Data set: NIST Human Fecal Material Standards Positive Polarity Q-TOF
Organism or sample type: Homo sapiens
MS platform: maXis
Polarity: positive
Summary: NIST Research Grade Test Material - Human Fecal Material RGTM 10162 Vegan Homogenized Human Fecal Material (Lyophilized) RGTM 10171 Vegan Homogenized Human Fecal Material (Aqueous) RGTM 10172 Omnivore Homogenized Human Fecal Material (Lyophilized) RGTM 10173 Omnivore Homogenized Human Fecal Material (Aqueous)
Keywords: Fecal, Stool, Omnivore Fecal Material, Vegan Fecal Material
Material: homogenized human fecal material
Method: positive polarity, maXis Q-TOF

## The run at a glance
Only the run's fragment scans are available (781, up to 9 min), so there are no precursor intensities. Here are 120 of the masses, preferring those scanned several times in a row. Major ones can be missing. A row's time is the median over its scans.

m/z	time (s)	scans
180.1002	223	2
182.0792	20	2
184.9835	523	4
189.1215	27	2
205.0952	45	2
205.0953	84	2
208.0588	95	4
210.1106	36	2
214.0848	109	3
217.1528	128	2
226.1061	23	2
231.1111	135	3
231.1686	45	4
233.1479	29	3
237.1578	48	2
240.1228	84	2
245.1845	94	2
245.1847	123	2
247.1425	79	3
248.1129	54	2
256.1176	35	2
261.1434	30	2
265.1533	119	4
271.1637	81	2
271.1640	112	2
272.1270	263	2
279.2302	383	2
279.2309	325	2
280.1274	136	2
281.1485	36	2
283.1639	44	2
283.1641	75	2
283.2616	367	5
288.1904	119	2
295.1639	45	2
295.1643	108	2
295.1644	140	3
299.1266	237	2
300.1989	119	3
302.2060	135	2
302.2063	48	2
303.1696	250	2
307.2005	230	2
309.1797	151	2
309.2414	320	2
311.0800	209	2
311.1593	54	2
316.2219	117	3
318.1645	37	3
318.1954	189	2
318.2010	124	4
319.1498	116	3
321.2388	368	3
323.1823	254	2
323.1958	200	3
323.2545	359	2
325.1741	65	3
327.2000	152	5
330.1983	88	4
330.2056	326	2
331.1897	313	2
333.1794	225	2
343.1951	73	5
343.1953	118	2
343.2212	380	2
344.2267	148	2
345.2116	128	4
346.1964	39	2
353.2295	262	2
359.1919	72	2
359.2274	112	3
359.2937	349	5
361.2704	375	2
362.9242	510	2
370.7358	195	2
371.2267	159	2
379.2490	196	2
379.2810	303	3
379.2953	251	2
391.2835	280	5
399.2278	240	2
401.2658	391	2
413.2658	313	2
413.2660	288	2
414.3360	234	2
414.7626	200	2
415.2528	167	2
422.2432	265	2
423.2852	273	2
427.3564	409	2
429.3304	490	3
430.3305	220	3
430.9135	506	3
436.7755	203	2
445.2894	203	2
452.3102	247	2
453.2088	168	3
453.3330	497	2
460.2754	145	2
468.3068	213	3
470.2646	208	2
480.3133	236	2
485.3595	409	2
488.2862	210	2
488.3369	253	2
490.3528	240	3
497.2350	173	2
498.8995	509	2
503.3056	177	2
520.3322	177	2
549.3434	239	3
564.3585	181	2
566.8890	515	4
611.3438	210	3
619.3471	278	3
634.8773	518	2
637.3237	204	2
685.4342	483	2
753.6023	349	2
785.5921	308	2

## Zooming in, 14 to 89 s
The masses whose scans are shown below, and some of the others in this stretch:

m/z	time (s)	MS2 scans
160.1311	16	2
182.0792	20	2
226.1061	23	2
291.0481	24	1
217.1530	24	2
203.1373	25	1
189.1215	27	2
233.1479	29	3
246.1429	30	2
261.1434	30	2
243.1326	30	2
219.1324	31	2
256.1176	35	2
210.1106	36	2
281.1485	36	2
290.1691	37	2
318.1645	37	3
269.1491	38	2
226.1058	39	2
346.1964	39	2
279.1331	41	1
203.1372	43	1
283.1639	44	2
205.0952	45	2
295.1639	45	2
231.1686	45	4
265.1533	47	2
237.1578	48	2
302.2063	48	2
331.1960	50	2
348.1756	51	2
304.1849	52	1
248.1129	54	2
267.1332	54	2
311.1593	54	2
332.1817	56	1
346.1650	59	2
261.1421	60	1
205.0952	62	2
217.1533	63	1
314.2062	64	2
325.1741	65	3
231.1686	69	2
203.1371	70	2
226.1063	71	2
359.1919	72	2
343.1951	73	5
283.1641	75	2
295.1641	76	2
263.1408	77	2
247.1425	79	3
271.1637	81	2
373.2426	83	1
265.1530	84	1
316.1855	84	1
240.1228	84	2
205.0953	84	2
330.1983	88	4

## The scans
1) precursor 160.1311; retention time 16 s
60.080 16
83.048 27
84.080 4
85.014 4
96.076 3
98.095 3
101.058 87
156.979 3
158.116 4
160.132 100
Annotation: Composition C8H18NO2+; not identified further. Estimated probability 1.00.
Annotated peaks: 160.132 C8H18NO2+ (precursor); 101.058 C5H9O2+ loss of C3H9N; 84.080 C5H10N+ loss of C3H8O2; 83.048 C5H7O+; 60.080 C3H10N+

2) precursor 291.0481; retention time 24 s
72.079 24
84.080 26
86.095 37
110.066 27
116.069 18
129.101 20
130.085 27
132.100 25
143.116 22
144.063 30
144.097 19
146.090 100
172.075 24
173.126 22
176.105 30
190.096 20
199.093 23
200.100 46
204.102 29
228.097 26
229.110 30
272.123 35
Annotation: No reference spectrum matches. No formula scored well. Low-mass fragments fit 116.069 C5H10NO2+, 86.095 C5H12N+, 84.080 C5H10N+, 72.079 C4H10N+. Possible markers: 86.095 (leucine or isoleucine immonium), 84.080 (lysine or pipecolate immonium).

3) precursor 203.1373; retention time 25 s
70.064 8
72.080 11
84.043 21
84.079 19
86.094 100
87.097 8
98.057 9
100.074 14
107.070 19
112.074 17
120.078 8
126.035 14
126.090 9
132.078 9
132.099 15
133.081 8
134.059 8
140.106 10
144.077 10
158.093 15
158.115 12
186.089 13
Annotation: Composition C9H19N2O3+; not identified further. Estimated probability 0.97.
Annotated peaks: 158.115 C8H16NO2+ loss of CH3NO; 140.106 C8H14NO+ loss of CH5NO2; 132.099 C6H14NO2+ loss of C3H5NO; 132.078 C9H10N+; 126.090 C7H12NO+ loss of C2H7NO2; 112.074 C6H10NO+ loss of C3H9NO2; 107.070 C4H11O3+ loss of C5H8N2; 100.074 C5H10NO+; 86.094 C5H12N+; 84.079 C5H10N+; 84.043 C4H6NO+; 72.080 C4H10N+; 70.064 C4H8N+

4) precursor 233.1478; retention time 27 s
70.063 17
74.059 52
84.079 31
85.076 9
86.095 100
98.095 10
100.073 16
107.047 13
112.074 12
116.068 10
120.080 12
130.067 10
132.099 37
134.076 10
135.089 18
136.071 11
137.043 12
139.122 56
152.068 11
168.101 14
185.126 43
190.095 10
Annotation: Ion C10H21N2O4+, likely [M+H]+ of C10H20N2O4; structure open. Estimated probability 0.98. Likely class: Carboxylic acids and derivatives.
Ranked candidates for C10H20N2O4 [M+H]+: 0.06 Threonylleucine, CC(C)CC(NC(=O)C(N)C(C)O)C(=O)O; 0.05 Thr-Ile, CCC(C)C(NC(=O)C(N)C(C)O)C(=O)O; 0.89 none of these
Annotated peaks: 185.126 C9H17N2O2+ loss of CH4O2; 168.101 C9H14NO2+; 152.068 C8H10NO2+; 139.122 C8H15N2+ loss of C2H6O4; 135.089 C8H11N2+; 132.099 C6H14NO2+; 120.080 C8H10N+; 116.068 C5H10NO2+; 112.074 C6H10NO+; 107.047 C7H7O+; 98.095 C6H12N+; 86.095 C5H12N+; 85.076 C4H9N2+; 84.079 C5H10N+; 74.059 C3H8NO+; 70.063 C4H8N+

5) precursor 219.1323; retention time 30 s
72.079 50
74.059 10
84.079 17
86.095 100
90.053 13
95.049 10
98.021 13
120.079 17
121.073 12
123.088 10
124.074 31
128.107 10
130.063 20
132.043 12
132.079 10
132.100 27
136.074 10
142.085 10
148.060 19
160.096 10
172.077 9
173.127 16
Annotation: Ion C9H19N2O4+, likely [M+H]+ of C9H18N2O4; structure open. Estimated probability 0.99. Likely class: Carboxylic acids and derivatives.
Ranked candidates for C9H18N2O4 [M+H]+: 0.07 Serylleucine, CC(C)CC(NC(=O)C(N)CO)C(=O)O; 0.07 Ser-Ile, CCC(C)C(NC(=O)C(N)CO)C(=O)O; 0.86 none of these
Annotated peaks: 173.127 C8H17N2O2+ loss of CH2O2; 160.096 C7H14NO3+ loss of C2H5NO; 148.060 C5H10NO4+ loss of C4H9N; 142.085 C7H12NO2+ loss of C2H7NO2; 136.074 C8H10NO+; 132.100 C6H14NO2+ loss of C3H5NO2; 130.063 C9H8N+; 128.107 C7H14NO+ loss of C2H5NO3; 124.074 C7H10NO+; 120.079 C8H10N+; 95.049 C6H7O+; 90.053 C3H8NO2+; 86.095 C5H12N+; 84.079 C5H10N+; 74.059 C3H8NO+; 72.079 C4H10N+

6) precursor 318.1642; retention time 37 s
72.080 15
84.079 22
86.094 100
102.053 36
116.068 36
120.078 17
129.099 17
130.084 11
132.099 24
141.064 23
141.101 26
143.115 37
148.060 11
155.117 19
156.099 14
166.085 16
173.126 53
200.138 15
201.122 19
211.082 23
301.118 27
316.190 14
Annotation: Ion C13H24N3O6+, likely [M+H]+ of C13H23N3O6; structure open. Estimated probability 0.94.
Annotated peaks: 201.122 C9H17N2O3+; 200.138 C9H18N3O2+; 173.126 C8H17N2O2+; 166.085 C9H12NO2+; 156.099 C8H14NO2+; 155.117 C8H15N2O+; 148.060 C5H10NO4+; 143.115 C7H15N2O+; 141.101 C7H13N2O+; 141.064 C6H9N2O2+; 132.099 C6H14NO2+; 130.084 C6H12NO2+; 116.068 C5H10NO2+; 102.053 C4H8NO2+; 86.094 C5H12N+; 84.079 C5H10N+; 72.080 C4H10N+

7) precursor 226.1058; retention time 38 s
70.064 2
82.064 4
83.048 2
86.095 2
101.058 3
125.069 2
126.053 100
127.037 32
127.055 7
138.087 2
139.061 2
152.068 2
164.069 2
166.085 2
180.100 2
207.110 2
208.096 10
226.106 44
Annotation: Ion C11H16NO4+, likely [M+H]+ of C11H15NO4; structure open. Estimated probability 0.94.
Ranked candidates for C11H15NO4 [M+H]+: 0.22 5-(3-hydroxy-2-methyl-4-oxo-1-pyridinyl)pentanoic acid, Cc1c(O)c(=O)ccn1CCCCC(=O)O; 0.78 none of these
Annotated peaks: 226.106 C11H16NO4+ (precursor); 208.096 C11H14NO3+ loss of H2O; 127.037 C6H7O3+ loss of C5H9NO; 126.053 C6H8NO2+; 82.064 C5H8N+

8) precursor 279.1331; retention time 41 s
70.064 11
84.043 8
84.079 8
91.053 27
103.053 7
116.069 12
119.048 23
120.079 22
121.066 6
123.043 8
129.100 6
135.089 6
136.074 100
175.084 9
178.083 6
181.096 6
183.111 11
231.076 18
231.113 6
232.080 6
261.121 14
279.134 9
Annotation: Composition C14H19N2O4+; not identified further. Estimated probability 0.99. Likely class: Carboxylic acids and derivatives.
Annotated peaks: 279.134 C14H19N2O4+ (precursor); 261.121 C14H17N2O3+ loss of H2O; 231.076 C12H11N2O3+; 183.111 C9H15N2O2+ loss of C5H4O2; 181.096 C9H13N2O2+ loss of C5H6O2; 178.083 C10H12NO2+; 175.084 C10H11N2O+; 136.074 C8H10NO+; 135.089 C8H11N2+; 129.100 C6H13N2O+; 123.043 C7H7O2+; 120.079 C8H10N+; 119.048 C8H7O+; 116.069 C5H10NO2+; 103.053 C8H7+; 91.053 C7H7+; 84.079 C5H10N+; 84.043 C4H6NO+; 70.064 C4H8N+

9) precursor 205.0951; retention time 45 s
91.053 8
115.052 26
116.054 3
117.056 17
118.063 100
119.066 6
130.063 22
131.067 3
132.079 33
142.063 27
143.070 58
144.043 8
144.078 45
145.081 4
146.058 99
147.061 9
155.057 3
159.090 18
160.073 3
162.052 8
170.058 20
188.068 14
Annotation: Composition C11H13N2O2+; not identified further. Estimated probability 1.00. Likely class: Indoles and derivatives.
Annotated peaks: 188.068 C11H10NO2+ loss of NH3; 170.058 C11H8NO+ loss of H2O + NH3; 162.052 C9H8NO2+ loss of C2H5N; 159.090 C10H11N2+ loss of CH2O2; 146.058 C9H8NO+ loss of C2H5NO; 144.078 C10H10N+ loss of CH3NO2; 144.043 C9H6NO+ loss of C2H7NO; 142.063 C10H8N+ loss of CH5NO2; 132.079 C9H10N+ loss of C2H3NO2; 130.063 C9H8N+ loss of C2H5NO2; 118.063 C8H8N+ loss of C3H5NO2; 115.052 C9H7+ loss of C2H6N2O2; 91.053 C7H7+

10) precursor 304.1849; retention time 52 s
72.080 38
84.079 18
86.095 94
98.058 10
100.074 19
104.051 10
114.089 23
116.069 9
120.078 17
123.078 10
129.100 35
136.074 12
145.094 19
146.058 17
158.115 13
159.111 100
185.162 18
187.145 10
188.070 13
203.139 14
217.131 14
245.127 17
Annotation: Ion C13H26N3O5+, likely [M+H]+ of C13H25N3O5; structure open. Estimated probability 0.91.
Annotated peaks: 185.162 C10H21N2O+; 159.111 C7H15N2O2+; 158.115 C8H16NO2+; 146.058 C9H8NO+; 145.094 C6H13N2O2+; 136.074 C8H10NO+; 129.100 C6H13N2O+; 123.078 C8H11O+; 120.078 C8H10N+; 116.069 C5H10NO2+; 114.089 C6H12NO+; 100.074 C5H10NO+; 98.058 C5H8NO+; 86.095 C5H12N+; 84.079 C5H10N+; 72.080 C4H10N+

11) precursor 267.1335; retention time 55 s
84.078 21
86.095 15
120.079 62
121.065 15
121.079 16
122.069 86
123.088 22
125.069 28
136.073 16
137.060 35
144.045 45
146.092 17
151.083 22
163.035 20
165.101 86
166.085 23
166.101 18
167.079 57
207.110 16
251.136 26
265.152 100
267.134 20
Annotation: Ion formula probably C13H19N2O4+. Estimated probability 0.65.
Ranked candidates for C13H18N2O4 [M+H]+: 0.18 H-Thr-Phe-OH, CC(O)C(N)C(=O)NC(Cc1ccccc1)C(=O)O; 0.82 none of these
Annotated peaks: 267.134 C13H19N2O4+ (precursor); 207.110 C11H15N2O2+ loss of C2H4O2; 167.079 C8H11N2O2+; 166.085 C9H12NO2+; 165.101 C9H13N2O+; 151.083 C8H11N2O+; 137.060 C8H9O2+; 136.073 C8H10NO+; 125.069 C6H9N2O+; 120.079 C8H10N+; 86.095 C5H12N+

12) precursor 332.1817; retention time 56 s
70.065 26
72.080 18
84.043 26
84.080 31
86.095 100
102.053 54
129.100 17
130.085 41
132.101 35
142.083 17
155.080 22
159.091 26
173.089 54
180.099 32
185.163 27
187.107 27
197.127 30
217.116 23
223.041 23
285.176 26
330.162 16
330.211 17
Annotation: Ion C14H26N3O6+, likely [M+H]+ of C14H25N3O6; structure open. Estimated probability 0.94.
Ranked candidates for C14H25N3O6 [M+H]+: 0.08 Glu-Ala-Ile, CCC(C)C(NC(=O)C(C)NC(=O)C(N)CCC(=O)O)C(=O)O; 0.03 Glu-Ala-Leu, CC(C)CC(NC(=O)C(C)NC(=O)C(N)CCC(=O)O)C(=O)O; 0.89 none of these
Annotated peaks: 217.116 C9H17N2O4+; 197.127 C10H17N2O2+; 187.107 C8H15N2O3+; 185.163 C10H21N2O+; 180.099 C10H14NO2+; 173.089 C7H13N2O3+; 159.091 C10H11N2+; 155.080 C7H11N2O2+; 142.083 C7H12NO2+; 132.101 C6H14NO2+; 130.085 C6H12NO2+; 129.100 C6H13N2O+; 102.053 C4H8NO2+; 86.095 C5H12N+; 84.080 C5H10N+; 84.043 C4H6NO+; 72.080 C4H10N+; 70.065 C4H8N+

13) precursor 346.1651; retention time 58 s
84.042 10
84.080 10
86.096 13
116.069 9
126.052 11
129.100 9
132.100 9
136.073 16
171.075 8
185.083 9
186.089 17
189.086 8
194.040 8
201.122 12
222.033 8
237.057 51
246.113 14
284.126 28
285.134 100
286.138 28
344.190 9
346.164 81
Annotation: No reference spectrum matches. No formula scored well. Low-mass fragments fit 116.069 C5H10NO2+, 86.096 C5H12N+, 84.080 C5H10N+.

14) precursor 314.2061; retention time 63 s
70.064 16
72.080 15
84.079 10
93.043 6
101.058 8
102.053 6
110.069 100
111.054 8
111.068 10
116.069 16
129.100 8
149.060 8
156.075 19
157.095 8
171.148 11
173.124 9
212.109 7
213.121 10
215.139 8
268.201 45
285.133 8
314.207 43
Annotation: Composition C15H28N3O4+; not identified further. Estimated probability 0.99. Likely class: Carboxylic acids and derivatives.
Annotated peaks: 314.207 C15H28N3O4+ (precursor); 268.201 C14H26N3O2+ loss of CH2O2; 213.121 C10H17N2O3+; 171.148 C9H19N2O+; 157.095 C7H13N2O2+; 156.075 C6H10N3O2+; 129.100 C6H13N2O+; 116.069 C5H10NO2+; 111.054 C5H7N2O+; 110.069 C5H8N3+; 102.053 C4H8NO2+; 101.058 C5H9O2+; 93.043 C5H5N2+; 84.079 C5H10N+; 72.080 C4H10N+; 70.064 C4H8N+

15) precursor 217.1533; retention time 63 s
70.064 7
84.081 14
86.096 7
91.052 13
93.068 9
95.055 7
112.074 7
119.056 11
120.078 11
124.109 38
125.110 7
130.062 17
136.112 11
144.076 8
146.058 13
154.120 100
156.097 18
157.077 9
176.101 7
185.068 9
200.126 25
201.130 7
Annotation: Ion formula probably C10H21N2O3+. Estimated probability 0.56. Likely class: Carboxylic acids and derivatives.
Annotated peaks: 200.126 C10H18NO3+ loss of NH3; 154.120 C9H16NO+ loss of CH5NO2; 136.112 C9H14N+; 124.109 C8H14N+ loss of C2H7NO3; 120.078 C8H10N+; 112.074 C6H10NO+; 93.068 C7H9+; 91.052 C7H7+; 86.096 C5H12N+; 84.081 C5H10N+; 70.064 C4H8N+

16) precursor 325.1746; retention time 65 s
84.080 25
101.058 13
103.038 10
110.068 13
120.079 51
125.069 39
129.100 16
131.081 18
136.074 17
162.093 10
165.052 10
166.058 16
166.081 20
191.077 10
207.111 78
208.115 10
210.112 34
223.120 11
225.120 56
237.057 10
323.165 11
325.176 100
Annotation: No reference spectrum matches. Tentative formulas, best first: C16H25N2O5+ 0.86. If right, neutral C16H24N2O5, [M+H]+. Assuming C16H25N2O5+: fragment formulas: 225.120 C11H17N2O3+, 223.120 C15H15N2+, 210.112 C11H16NO3+, 207.111 C11H15N2O2+, 165.052 C9H9O3+, 136.074 C8H10NO+, 131.081 C5H11N2O2+, 129.100 C6H13N2O+, 125.069 C6H9N2O+, 120.079 C8H10N+, 103.038 C4H7O3+, 101.058 C5H9O2+, 84.080 C5H10N+.

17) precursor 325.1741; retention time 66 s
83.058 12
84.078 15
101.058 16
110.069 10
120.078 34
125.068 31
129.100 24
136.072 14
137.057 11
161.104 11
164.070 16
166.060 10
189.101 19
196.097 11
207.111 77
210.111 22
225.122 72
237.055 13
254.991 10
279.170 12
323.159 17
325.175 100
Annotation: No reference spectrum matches. Tentative formulas, best first: C16H25N2O5+ 0.67. If right, neutral C16H24N2O5, [M+H]+. Assuming C16H25N2O5+: assigned ions: 279.170 C15H23N2O3+, 225.122 C11H17N2O3+, 210.111 C11H16NO3+, 207.111 C11H15N2O2+, 189.101 C11H13N2O+, 164.070 C9H10NO2+, 137.057 C8H9O2+, 129.100 C6H13N2O+, 120.078 C8H10N+, 101.058 C5H9O2+, 84.078 C5H10N+, 83.058 C4H7N2+.

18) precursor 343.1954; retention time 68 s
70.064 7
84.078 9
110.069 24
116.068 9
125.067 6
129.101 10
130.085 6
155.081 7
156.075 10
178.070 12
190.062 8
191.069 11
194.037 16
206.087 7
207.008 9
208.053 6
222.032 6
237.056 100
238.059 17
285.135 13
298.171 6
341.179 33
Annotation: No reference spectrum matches. No formula scored well. Low-mass fragments fit 116.068 C5H10NO2+, 84.078 C5H10N+, 70.064 C4H8N+.

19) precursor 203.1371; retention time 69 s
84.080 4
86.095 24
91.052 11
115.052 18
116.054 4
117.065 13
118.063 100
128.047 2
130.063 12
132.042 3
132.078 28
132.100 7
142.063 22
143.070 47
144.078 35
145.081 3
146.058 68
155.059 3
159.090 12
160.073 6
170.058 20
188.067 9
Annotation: Tentatively Ala-Leu, CC(C)CC(NC(=O)C(C)N)C(=O)O or a related isomer (C9H18N2O3, [M+H]+). Estimated probability 0.55. Likely class: Carboxylic acids and derivatives.
Ranked candidates for C9H18N2O3 [M+H]+: 0.27 Ala-Leu, CC(C)CC(NC(=O)C(C)N)C(=O)O; 0.10 Ala-Ile, CCC(C)C(NC(=O)C(C)N)C(=O)O; 0.04 H-Beta-Ala-Leu-OH, CC(C)CC(NC(=O)CCN)C(=O)O; 0.59 none of these
Annotated peaks: 143.070 C7H11O3+ loss of C2H8N2; 132.100 C6H14NO2+ loss of C3H5NO; 132.078 C9H10N+; 118.063 C8H8N+; 117.065 C4H9N2O2+ loss of C5H10O; 91.052 C7H7+; 86.095 C5H12N+; 84.080 C5H10N+

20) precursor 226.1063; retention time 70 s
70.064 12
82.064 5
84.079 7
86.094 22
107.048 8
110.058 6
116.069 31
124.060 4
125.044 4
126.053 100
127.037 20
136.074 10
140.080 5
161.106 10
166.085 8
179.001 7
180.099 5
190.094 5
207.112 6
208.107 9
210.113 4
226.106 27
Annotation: Ion C11H16NO4+, likely [M+H]+ of C11H15NO4; structure open. Estimated probability 0.80.
Annotated peaks: 226.106 C11H16NO4+ (precursor); 180.099 C10H14NO2+ loss of CH2O2; 166.085 C9H12NO2+ loss of C2H4O2; 136.074 C8H10NO+ loss of C3H6O3; 127.037 C6H7O3+ loss of C5H9NO; 126.053 C6H8NO2+; 116.069 C5H10NO2+; 110.058 C6H8NO+; 107.048 C7H7O+; 86.094 C5H12N+; 84.079 C5H10N+; 82.064 C5H8N+; 70.064 C4H8N+

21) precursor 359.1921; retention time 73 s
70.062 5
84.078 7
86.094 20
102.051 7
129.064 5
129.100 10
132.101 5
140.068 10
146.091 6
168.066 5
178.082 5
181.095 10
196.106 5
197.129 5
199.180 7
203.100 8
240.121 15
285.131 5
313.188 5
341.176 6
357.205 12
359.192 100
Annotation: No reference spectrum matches. No formula scored well. Low-mass fragments fit 86.094 C5H12N+. Possible markers: 86.094 (leucine or isoleucine immonium).

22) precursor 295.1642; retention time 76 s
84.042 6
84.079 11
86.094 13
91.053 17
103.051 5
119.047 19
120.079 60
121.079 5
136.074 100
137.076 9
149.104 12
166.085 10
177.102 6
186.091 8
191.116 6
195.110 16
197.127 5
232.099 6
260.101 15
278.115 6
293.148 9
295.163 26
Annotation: Likely H-Tyr-Leu-OH, CC(C)CC(NC(=O)C(N)Cc1ccc(O)cc1)C(=O)O or a close isomer (C15H22N2O4, [M+H]+). Estimated probability 0.77. Likely class: Carboxylic acids and derivatives.
Annotated peaks: 295.163 C15H23N2O4+ (precursor); 197.127 C10H17N2O2+ loss of C5H6O2; 195.110 C10H15N2O2+; 191.116 C11H15N2O+; 186.091 C12H12NO+; 177.102 C10H13N2O+; 166.085 C9H12NO2+; 149.104 C9H13N2+; 136.074 C8H10NO+; 120.079 C8H10N+; 119.047 C8H7O+; 91.053 C7H7+; 86.094 C5H12N+; 84.079 C5H10N+; 84.042 C4H6NO+

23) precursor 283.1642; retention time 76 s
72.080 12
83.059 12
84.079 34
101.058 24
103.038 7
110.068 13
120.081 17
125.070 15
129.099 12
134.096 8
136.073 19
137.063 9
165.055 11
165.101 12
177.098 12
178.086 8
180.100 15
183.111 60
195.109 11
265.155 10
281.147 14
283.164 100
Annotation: Ion formula probably C14H23N2O4+. Another ion of the same compound would help confirm this. Estimated probability 0.73.
Annotated peaks: 283.164 C14H23N2O4+ (precursor); 195.109 C10H15N2O2+ loss of C4H8O2; 183.111 C9H15N2O2+; 180.100 C10H14NO2+; 178.086 C10H12NO2+; 165.101 C9H13N2O+; 134.096 C9H12N+; 125.070 C6H9N2O+; 120.081 C8H10N+; 103.038 C4H7O3+; 101.058 C5H9O2+; 84.079 C5H10N+; 83.059 C4H7N2+; 72.080 C4H10N+

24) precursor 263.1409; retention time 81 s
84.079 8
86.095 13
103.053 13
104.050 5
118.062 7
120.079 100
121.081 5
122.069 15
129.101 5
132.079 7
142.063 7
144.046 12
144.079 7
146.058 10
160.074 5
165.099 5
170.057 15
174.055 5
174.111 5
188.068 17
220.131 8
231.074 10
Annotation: Ion formula probably C14H19N2O3+. This spectrum alone may not be enough to confirm it. Estimated probability 0.61.
Ranked candidates for C14H18N2O3 [M+H]+: 0.18 COc1cc(C=CC(=O)N2CCNCC2)ccc1O; 0.82 none of these
Annotated peaks: 220.131 C13H18NO2+ loss of HNCO; 188.068 C11H10NO2+ loss of C3H9NO; 174.111 C8H16NO3+ loss of C6H3N; 170.057 C11H8NO+; 165.099 C9H13N2O+ loss of C5H6O2; 160.074 C10H10NO+; 146.058 C9H8NO+; 144.079 C10H10N+; 142.063 C10H8N+; 132.079 C9H10N+; 129.101 C6H13N2O+; 120.079 C8H10N+; 104.050 C7H6N+; 103.053 C8H7+; 86.095 C5H12N+; 84.079 C5H10N+

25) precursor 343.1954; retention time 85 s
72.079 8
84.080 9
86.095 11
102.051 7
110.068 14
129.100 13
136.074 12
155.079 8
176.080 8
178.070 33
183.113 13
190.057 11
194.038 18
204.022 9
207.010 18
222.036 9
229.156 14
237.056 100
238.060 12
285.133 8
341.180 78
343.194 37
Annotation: Ion formula probably C15H27N4O5+. A better scan would help confirm this.

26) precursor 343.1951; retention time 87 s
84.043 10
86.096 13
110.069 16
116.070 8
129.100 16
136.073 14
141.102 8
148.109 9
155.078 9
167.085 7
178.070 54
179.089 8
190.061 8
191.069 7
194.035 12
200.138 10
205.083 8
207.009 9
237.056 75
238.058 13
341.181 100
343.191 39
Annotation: Ion formula probably C15H27N4O5+. A better scan would help confirm this.

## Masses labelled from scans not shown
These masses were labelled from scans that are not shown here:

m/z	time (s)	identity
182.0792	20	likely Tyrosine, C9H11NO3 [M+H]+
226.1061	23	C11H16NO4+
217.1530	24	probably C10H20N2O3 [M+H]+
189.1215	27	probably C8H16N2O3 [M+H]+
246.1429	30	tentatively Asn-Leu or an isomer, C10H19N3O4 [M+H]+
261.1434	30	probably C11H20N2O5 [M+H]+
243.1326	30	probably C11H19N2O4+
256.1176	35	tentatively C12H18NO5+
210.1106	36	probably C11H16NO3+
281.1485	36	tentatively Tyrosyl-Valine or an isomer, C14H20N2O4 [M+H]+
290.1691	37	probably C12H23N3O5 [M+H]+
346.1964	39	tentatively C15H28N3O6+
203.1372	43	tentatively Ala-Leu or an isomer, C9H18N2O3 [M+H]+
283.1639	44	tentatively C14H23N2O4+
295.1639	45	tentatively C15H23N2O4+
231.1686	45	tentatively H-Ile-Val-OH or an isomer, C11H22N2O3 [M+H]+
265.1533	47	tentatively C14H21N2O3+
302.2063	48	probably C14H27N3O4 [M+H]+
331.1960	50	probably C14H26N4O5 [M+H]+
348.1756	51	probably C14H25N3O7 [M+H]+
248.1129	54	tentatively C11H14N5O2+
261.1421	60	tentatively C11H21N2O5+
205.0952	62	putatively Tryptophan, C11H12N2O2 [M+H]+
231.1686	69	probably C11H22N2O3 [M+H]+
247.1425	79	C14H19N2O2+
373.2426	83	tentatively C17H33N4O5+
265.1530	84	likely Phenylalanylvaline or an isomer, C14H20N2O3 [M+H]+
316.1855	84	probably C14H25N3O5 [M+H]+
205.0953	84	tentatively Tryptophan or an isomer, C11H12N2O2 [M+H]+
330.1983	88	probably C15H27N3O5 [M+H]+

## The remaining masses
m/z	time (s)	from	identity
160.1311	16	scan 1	C8H18NO2+
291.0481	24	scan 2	unknown
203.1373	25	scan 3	C9H19N2O3+
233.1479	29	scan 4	probably C10H20N2O4 [M+H]+
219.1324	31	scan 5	probably C9H18N2O4 [M+H]+
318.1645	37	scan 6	probably C13H23N3O6 [M+H]+
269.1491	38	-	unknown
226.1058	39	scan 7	probably C11H15NO4 [M+H]+
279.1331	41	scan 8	C14H19N2O4+
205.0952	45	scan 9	C11H13N2O2+
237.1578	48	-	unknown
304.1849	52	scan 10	probably C13H25N3O5 [M+H]+
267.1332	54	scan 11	tentatively C13H19N2O4+
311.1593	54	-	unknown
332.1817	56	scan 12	probably C14H25N3O6 [M+H]+
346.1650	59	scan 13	unknown
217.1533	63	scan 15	tentatively C10H21N2O3+
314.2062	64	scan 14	C15H28N3O4+
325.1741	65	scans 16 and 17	unknown
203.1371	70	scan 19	tentatively Ala-Leu or an isomer, C9H18N2O3 [M+H]+
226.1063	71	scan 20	probably C11H15NO4 [M+H]+
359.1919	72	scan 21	unknown
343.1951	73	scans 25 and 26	tentatively C15H27N4O5+
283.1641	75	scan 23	tentatively C14H23N2O4+
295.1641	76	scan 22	likely H-Tyr-Leu-OH or an isomer, C15H22N2O4 [M+H]+
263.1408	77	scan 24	tentatively C14H19N2O3+
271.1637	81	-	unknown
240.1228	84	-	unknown